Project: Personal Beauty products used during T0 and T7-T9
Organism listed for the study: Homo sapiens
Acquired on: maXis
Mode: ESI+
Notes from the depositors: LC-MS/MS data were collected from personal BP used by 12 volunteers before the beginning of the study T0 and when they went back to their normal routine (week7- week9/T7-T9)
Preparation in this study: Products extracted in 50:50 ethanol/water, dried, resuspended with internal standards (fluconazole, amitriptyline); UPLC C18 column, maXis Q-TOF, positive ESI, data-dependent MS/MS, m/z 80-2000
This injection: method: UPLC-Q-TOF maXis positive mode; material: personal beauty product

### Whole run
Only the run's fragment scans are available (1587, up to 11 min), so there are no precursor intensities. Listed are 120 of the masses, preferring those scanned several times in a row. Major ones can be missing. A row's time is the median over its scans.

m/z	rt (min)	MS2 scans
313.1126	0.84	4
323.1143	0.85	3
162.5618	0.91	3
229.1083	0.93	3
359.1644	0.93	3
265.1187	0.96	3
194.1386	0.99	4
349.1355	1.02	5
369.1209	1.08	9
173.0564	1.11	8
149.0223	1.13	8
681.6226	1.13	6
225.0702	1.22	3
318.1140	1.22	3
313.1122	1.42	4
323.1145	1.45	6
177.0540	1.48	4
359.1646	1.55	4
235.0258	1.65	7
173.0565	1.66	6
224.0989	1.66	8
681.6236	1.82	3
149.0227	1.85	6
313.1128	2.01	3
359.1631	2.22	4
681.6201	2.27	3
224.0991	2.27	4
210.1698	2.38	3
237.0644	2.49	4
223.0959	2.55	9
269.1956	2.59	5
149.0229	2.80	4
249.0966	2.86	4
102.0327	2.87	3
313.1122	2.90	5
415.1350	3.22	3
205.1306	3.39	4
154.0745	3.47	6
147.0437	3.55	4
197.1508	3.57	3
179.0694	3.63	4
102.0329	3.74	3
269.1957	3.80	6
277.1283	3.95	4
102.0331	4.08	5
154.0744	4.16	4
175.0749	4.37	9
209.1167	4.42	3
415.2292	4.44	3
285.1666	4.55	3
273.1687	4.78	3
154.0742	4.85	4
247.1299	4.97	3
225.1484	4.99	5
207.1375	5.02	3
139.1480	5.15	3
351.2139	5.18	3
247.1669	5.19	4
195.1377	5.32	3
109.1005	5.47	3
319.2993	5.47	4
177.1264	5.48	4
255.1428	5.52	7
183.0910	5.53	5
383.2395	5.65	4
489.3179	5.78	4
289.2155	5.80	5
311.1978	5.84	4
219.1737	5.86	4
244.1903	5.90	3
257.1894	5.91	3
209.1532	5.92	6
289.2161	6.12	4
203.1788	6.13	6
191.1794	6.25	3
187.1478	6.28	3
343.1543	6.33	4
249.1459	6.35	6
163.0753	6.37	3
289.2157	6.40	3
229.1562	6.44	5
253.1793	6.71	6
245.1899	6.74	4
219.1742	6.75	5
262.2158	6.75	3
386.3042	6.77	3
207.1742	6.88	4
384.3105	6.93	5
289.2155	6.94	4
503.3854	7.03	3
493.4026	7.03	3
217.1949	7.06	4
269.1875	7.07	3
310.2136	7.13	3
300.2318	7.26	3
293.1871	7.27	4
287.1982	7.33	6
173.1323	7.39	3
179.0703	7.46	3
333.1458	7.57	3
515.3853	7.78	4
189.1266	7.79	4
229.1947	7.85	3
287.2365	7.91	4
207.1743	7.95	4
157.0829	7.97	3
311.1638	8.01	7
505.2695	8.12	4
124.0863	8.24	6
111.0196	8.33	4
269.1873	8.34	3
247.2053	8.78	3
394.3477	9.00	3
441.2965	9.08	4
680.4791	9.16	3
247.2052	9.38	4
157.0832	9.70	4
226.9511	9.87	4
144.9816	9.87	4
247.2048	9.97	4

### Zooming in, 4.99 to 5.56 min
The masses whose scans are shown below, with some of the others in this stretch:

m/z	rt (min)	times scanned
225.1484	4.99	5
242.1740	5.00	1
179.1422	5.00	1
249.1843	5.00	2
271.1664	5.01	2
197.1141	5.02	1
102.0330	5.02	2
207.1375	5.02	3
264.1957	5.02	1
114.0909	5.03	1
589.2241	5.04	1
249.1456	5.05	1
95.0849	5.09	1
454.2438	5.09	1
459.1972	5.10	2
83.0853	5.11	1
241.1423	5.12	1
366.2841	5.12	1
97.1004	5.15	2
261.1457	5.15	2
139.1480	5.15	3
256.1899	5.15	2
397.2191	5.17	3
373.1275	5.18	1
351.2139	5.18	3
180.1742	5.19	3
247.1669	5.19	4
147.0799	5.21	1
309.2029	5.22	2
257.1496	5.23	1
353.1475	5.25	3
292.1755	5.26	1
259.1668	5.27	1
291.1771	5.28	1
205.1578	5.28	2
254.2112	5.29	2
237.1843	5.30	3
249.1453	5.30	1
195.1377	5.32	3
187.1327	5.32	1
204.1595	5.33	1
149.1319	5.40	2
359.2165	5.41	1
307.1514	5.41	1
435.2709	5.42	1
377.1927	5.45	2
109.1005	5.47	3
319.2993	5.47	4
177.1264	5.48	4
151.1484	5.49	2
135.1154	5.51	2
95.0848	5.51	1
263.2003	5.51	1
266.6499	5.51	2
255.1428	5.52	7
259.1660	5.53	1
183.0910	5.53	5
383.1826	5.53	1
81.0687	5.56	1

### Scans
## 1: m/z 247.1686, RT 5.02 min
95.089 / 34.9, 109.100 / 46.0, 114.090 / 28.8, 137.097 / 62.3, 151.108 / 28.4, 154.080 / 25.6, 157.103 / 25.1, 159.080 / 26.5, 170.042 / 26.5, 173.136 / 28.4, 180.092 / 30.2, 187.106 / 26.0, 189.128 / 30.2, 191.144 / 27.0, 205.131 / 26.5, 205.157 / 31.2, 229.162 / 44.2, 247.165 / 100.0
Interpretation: Losses from the precursor: C2H2O to 205.157. Small ions: 137.097 C9H13O+.

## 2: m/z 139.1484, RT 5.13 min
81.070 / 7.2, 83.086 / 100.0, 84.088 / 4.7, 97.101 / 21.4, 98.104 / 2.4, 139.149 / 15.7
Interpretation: The ion is C10H19+. (p = 1.00).
Assigned peaks:
- 81.070 C6H9+ (loss of C4H10)
- 83.086 C6H11+ (loss of C4H8)
- 97.101 C7H13+ (loss of C3H6)
- 139.149 C10H19+ (precursor)
Structure candidates for C10H20O [M+H-H2O]+, most likely first:
- 2,7-dimethyloct-6-en-2-ol, CC(C)=CCCCC(C)(C)O 0.04
- 1,2,4,4-tetramethylcyclohexan-1-ol, CC1CC(C)(C)CCC1(C)O 0.04
- Menthol(-), CC1CCC(C(C)C)C(O)C1 0.04
- not listed 0.88

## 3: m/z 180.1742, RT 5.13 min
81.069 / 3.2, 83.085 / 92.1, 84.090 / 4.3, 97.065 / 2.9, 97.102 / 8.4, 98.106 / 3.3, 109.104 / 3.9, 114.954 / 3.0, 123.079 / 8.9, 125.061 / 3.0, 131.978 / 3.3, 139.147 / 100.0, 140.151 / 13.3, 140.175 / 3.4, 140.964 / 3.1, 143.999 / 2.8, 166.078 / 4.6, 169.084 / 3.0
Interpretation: The ion is C12H22N+. (p = 0.96).
Assigned peaks:
- 83.085 C6H11+ (loss of C6H11N)
- 97.102 C7H13+ (loss of C5H9N)
- 139.147 C10H19+ (loss of C2H3N)

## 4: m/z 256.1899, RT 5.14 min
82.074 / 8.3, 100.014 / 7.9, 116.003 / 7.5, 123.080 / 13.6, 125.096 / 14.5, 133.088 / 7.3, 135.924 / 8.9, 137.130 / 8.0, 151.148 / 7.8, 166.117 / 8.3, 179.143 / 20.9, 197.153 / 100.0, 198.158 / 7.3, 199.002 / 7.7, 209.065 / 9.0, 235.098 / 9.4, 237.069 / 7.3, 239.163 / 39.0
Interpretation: Ion formula probably C14H26NO3+. (p = 0.58).
Assigned peaks:
- 123.080 C8H11O+ (loss of C6H15NO2)
- 125.096 C8H13O+ (loss of C6H13NO2)
- 151.148 C11H19+ (loss of C3H7NO3)
- 179.143 C12H19O+ (loss of C2H7NO2)
- 197.153 C12H21O2+ (loss of C2H5NO)
- 239.163 C14H23O3+ (loss of NH3)

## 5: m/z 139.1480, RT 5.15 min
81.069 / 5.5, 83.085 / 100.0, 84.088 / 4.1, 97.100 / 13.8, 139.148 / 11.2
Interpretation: The ion is C10H19+. (p = 1.00).
Assigned peaks:
- 81.069 C6H9+ (loss of C4H10)
- 83.085 C6H11+ (loss of C4H8)
- 97.100 C7H13+ (loss of C3H6)
- 139.148 C10H19+ (precursor)
Structure candidates for C10H20O [M+H-H2O]+, most likely first:
- 2,7-dimethyloct-6-en-2-ol, CC(C)=CCCCC(C)(C)O 0.04
- 1,2,4,4-tetramethylcyclohexan-1-ol, CC1CC(C)(C)CCC1(C)O 0.04
- Menthol(-), CC1CCC(C(C)C)C(O)C1 0.04
- not listed 0.88

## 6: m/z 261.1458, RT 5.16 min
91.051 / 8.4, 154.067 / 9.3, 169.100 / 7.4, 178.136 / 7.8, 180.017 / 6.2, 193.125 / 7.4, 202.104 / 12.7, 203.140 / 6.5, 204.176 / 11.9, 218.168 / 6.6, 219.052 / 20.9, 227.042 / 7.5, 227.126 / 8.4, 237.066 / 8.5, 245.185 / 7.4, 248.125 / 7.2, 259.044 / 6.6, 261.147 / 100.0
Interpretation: Ion formula probably C14H22NaO3+. This ion alone may not settle the call.

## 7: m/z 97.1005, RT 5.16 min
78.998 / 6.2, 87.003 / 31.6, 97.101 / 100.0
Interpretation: Ion formula probably C7H13+. Possibly formed in the source.

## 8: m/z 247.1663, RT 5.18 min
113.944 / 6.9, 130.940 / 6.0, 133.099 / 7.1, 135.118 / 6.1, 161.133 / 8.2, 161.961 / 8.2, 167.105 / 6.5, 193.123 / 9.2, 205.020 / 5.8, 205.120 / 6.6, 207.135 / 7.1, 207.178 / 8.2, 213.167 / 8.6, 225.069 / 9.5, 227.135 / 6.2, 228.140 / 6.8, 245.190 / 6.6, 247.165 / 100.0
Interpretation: Losses from the precursor: C3H6 to 205.120.

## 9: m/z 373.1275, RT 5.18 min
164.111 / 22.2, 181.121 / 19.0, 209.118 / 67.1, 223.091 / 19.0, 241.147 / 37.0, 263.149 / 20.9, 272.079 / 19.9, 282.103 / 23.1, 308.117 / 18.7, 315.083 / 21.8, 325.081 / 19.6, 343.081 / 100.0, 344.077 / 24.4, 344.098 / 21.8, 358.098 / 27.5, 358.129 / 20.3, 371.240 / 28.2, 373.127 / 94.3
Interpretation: The ion is C20H21O7+. This scan alone may not settle the call. Much of the strong signal is not assigned to this ion.

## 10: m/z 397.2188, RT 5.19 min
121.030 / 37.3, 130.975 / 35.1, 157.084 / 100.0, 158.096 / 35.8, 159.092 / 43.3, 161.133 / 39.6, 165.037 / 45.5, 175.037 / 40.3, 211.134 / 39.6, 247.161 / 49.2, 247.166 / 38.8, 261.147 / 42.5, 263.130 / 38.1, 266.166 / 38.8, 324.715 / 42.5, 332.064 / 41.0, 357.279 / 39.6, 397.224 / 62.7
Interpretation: Small ions: 161.133 C12H17+.

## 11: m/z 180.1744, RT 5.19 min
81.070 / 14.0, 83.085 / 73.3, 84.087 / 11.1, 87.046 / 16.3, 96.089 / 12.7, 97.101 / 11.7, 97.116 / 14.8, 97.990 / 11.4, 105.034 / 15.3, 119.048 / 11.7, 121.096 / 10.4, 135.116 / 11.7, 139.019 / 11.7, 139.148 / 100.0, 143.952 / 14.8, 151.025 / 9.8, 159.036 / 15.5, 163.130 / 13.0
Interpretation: The ion is C12H22N+. (p = 0.96).
Assigned peaks:
- 81.070 C6H9+ (loss of C6H13N)
- 83.085 C6H11+ (loss of C6H11N)
- 97.101 C7H13+ (loss of C5H9N)
- 135.116 C10H15+ (loss of C2H7N)
- 139.148 C10H19+ (loss of C2H3N)

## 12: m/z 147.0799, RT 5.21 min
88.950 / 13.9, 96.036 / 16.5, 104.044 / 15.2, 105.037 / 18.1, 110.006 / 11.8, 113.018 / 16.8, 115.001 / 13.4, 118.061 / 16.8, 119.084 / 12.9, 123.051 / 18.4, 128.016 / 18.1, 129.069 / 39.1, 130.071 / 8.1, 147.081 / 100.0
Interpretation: Ion formula probably C10H11O+.

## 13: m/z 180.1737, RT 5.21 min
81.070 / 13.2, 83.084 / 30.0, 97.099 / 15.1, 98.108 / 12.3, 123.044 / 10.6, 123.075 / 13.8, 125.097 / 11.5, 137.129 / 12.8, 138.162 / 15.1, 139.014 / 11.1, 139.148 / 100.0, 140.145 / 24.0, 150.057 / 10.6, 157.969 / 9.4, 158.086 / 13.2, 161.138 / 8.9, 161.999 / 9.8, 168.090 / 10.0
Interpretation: The ion is C12H22N+. This scan alone may not settle the call. (p = 0.94).
Assigned peaks:
- 81.070 C6H9+ (loss of C6H13N)
- 139.148 C10H19+ (loss of C2H3N)
- 140.145 C9H18N+ (loss of C3H4)

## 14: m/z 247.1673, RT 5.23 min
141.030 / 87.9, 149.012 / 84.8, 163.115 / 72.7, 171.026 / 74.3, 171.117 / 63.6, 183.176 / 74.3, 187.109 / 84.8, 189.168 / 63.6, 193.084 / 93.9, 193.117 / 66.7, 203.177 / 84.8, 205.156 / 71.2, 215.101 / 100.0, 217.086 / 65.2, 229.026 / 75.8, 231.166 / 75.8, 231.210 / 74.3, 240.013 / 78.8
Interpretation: Losses from the precursor: C2H2O to 205.156, CO2 to 203.177. Small ions: 171.117 C13H15+.

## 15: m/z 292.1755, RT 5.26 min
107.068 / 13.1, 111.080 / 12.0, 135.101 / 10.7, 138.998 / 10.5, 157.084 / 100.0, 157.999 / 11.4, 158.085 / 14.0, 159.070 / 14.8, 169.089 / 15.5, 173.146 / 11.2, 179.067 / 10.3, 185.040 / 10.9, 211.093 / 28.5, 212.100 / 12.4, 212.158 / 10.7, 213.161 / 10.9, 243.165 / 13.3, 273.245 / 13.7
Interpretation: Small ions: 135.101 C6H15O3+.

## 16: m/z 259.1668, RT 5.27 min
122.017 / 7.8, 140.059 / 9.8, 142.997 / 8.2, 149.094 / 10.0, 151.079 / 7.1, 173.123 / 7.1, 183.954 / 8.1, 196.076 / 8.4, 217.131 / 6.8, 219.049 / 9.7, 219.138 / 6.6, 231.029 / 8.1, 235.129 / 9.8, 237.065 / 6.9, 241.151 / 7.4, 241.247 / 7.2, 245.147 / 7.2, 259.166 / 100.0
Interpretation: The ion is C15H24NaO2+. This ion alone may not settle the call.

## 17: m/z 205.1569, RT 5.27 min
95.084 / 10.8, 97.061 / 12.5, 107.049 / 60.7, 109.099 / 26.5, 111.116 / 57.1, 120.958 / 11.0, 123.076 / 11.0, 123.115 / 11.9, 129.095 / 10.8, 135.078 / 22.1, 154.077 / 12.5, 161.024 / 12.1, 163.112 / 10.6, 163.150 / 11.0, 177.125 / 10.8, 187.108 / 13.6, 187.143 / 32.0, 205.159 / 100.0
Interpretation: Ion formula probably C14H21O+. This scan alone may not settle the call.

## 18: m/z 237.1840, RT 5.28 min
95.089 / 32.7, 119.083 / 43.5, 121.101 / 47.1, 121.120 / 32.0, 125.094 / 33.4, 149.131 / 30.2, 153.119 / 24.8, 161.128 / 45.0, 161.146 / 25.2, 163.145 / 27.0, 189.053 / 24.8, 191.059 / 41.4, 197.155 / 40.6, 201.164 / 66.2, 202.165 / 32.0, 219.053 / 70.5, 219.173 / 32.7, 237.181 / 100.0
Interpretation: Losses from the precursor: H2O to 219.173. Small ions: 121.101 C9H13+.

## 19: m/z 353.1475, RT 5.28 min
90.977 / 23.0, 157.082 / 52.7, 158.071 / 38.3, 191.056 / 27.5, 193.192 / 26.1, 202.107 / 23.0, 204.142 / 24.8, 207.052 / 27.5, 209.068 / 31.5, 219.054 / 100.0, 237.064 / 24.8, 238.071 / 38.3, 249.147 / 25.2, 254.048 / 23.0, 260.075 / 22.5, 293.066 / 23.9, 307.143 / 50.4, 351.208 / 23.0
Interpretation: Losses from the precursor: CH2O2 to 307.143.

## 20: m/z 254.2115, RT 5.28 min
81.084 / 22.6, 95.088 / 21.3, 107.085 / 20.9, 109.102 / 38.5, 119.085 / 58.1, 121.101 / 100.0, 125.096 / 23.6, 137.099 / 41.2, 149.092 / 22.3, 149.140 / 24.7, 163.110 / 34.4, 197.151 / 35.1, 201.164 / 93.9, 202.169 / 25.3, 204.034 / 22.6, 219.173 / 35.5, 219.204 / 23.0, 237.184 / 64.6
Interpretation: The ion is C15H28NO2+.

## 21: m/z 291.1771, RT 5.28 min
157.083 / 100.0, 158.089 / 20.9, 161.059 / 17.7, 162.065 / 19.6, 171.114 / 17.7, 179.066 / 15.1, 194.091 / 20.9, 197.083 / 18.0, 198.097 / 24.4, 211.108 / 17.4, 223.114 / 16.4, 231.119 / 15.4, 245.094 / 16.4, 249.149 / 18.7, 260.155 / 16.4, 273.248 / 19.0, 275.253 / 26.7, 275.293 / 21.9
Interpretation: Losses from the precursor: C5H8 to 223.114.

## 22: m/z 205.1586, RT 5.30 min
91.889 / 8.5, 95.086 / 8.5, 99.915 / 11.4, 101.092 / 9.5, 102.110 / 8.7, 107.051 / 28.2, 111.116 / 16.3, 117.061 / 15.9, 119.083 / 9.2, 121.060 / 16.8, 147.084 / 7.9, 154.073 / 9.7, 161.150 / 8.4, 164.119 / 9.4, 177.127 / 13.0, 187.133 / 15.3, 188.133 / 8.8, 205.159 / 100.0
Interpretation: Ion formula probably C14H21O+.

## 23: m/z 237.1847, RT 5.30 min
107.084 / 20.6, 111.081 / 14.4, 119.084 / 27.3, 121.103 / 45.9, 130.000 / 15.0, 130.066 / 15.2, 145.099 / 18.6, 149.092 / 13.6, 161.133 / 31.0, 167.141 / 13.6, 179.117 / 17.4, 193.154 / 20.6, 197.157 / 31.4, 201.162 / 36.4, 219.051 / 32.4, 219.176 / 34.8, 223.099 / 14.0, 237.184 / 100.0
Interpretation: The ion is C15H25O2+. Much of the strong signal is not assigned to this ion.

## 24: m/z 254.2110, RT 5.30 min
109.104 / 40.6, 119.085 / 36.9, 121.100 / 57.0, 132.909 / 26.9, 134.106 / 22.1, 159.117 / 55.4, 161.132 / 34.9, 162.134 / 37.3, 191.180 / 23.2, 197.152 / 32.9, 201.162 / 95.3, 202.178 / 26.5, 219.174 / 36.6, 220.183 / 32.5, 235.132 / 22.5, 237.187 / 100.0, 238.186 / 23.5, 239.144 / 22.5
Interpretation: The ion is C15H28NO2+. (p = 0.98).
Assigned peaks:
- 119.085 C9H11+
- 121.100 C9H13+ (loss of C6H15NO2)
- 159.117 C12H15+
- 161.132 C12H17+
- 191.180 C14H23+ (loss of CH5NO2)
- 201.162 C15H21+ (loss of 2 H2O + NH3)
- 219.174 C15H23O+ (loss of H2O + NH3)
- 237.187 C15H25O2+ (loss of NH3)

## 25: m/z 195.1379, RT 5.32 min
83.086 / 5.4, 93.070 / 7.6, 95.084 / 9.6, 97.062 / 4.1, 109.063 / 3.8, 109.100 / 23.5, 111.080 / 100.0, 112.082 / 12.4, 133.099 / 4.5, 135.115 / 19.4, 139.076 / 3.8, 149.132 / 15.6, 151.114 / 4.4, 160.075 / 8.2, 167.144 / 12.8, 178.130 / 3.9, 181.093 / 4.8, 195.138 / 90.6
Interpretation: The ion is C12H19O2+. (p = 1.00).
Assigned peaks:
- 83.086 C6H11+ (loss of C6H8O2)
- 93.070 C7H9+ (loss of C5H10O2)
- 95.084 C7H11+ (loss of C5H8O2)
- 109.100 C8H13+ (loss of C4H6O2)
- 111.080 C7H11O+ (loss of C5H8O)
- 149.132 C11H17+ (loss of CH2O2)
- 167.144 C11H19O+ (loss of CO)
- 195.138 C12H19O2+ (precursor)

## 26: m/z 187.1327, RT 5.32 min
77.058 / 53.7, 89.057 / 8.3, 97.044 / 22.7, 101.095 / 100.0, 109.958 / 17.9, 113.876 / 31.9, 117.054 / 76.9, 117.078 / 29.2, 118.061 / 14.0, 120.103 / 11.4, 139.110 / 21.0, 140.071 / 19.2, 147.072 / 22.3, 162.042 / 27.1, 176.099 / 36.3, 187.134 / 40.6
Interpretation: Ion formula probably C10H19O3+. This ion alone may not settle the call.

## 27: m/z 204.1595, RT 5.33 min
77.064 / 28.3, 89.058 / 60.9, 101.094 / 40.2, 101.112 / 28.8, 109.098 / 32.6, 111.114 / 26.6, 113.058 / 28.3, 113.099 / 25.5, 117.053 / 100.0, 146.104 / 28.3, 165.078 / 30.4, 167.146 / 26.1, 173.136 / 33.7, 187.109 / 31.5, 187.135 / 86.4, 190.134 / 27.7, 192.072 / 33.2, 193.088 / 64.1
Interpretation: The ion is C10H22NO3+. Much of the strong signal is not assigned to this ion.

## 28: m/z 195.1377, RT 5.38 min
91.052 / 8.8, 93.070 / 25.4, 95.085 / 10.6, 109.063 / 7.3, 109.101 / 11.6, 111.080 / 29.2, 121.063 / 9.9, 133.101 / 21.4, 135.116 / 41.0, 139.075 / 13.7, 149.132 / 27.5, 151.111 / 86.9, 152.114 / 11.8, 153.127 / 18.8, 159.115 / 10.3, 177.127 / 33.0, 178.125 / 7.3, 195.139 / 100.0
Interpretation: The ion is C12H19O2+. (p = 1.00).
Assigned peaks:
- 93.070 C7H9+ (loss of C5H10O2)
- 95.085 C7H11+ (loss of C5H8O2)
- 109.101 C8H13+ (loss of C4H6O2)
- 111.080 C7H11O+ (loss of C5H8O)
- 121.063 C8H9O+ (loss of C4H10O)
- 133.101 C10H13+ (loss of C2H6O2)
- 135.116 C10H15+ (loss of C2H4O2)
- 139.075 C8H11O2+ (loss of C4H8)
- 149.132 C11H17+ (loss of CH2O2)
- 151.111 C10H15O+ (loss of C2H4O)
- 153.127 C10H17O+ (loss of C2H2O)
- 177.127 C12H17O+ (loss of H2O)
- 195.139 C12H19O2+ (precursor)

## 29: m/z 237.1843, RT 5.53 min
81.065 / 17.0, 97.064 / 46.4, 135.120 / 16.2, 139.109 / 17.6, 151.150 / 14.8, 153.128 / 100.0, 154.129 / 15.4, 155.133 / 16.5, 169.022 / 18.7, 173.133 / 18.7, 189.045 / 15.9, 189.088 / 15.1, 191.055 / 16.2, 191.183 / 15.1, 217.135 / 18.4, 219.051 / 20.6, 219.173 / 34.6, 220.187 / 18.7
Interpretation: The ion is C15H25O2+. Much of the strong signal is not assigned to this ion.

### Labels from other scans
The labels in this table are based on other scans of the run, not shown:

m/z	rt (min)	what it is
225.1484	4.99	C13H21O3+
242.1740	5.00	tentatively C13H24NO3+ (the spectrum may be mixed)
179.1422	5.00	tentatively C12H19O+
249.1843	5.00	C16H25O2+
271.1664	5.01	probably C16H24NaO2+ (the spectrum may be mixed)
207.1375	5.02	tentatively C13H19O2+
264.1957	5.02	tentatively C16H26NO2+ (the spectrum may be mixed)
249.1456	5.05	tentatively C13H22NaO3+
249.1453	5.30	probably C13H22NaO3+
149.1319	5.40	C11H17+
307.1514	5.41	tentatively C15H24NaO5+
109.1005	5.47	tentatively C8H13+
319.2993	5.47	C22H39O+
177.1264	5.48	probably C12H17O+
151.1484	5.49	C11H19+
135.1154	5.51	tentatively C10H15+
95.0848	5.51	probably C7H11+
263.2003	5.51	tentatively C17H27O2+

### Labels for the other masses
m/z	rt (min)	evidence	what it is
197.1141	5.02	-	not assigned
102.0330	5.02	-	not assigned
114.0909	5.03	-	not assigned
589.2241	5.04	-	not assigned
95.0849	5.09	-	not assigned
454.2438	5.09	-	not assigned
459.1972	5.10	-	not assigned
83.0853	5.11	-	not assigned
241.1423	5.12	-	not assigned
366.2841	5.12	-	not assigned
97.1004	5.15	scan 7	tentatively C7H13+
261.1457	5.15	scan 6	tentatively C14H22NaO3+
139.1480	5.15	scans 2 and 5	C10H19+
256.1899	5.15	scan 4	tentatively C14H26NO3+
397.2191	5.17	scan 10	not assigned
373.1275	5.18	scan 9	probably C20H21O7+ (the spectrum may be mixed)
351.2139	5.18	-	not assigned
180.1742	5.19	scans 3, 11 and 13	C12H22N+
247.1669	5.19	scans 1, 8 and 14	not assigned
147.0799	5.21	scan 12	tentatively C10H11O+
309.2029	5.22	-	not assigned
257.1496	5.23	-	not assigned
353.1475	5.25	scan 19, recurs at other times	not assigned (perhaps background, or a peak's tail)
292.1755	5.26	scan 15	not assigned
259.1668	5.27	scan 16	probably C15H24NaO2+
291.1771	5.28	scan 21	not assigned
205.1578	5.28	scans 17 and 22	tentatively C14H21O+
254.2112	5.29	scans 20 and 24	probably C15H28NO2+
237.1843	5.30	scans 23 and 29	probably C15H25O2+ (the spectrum may be mixed)
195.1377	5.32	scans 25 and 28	C12H19O2+
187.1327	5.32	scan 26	tentatively C10H19O3+
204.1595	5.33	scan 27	probably C10H22NO3+ (the spectrum may be mixed)
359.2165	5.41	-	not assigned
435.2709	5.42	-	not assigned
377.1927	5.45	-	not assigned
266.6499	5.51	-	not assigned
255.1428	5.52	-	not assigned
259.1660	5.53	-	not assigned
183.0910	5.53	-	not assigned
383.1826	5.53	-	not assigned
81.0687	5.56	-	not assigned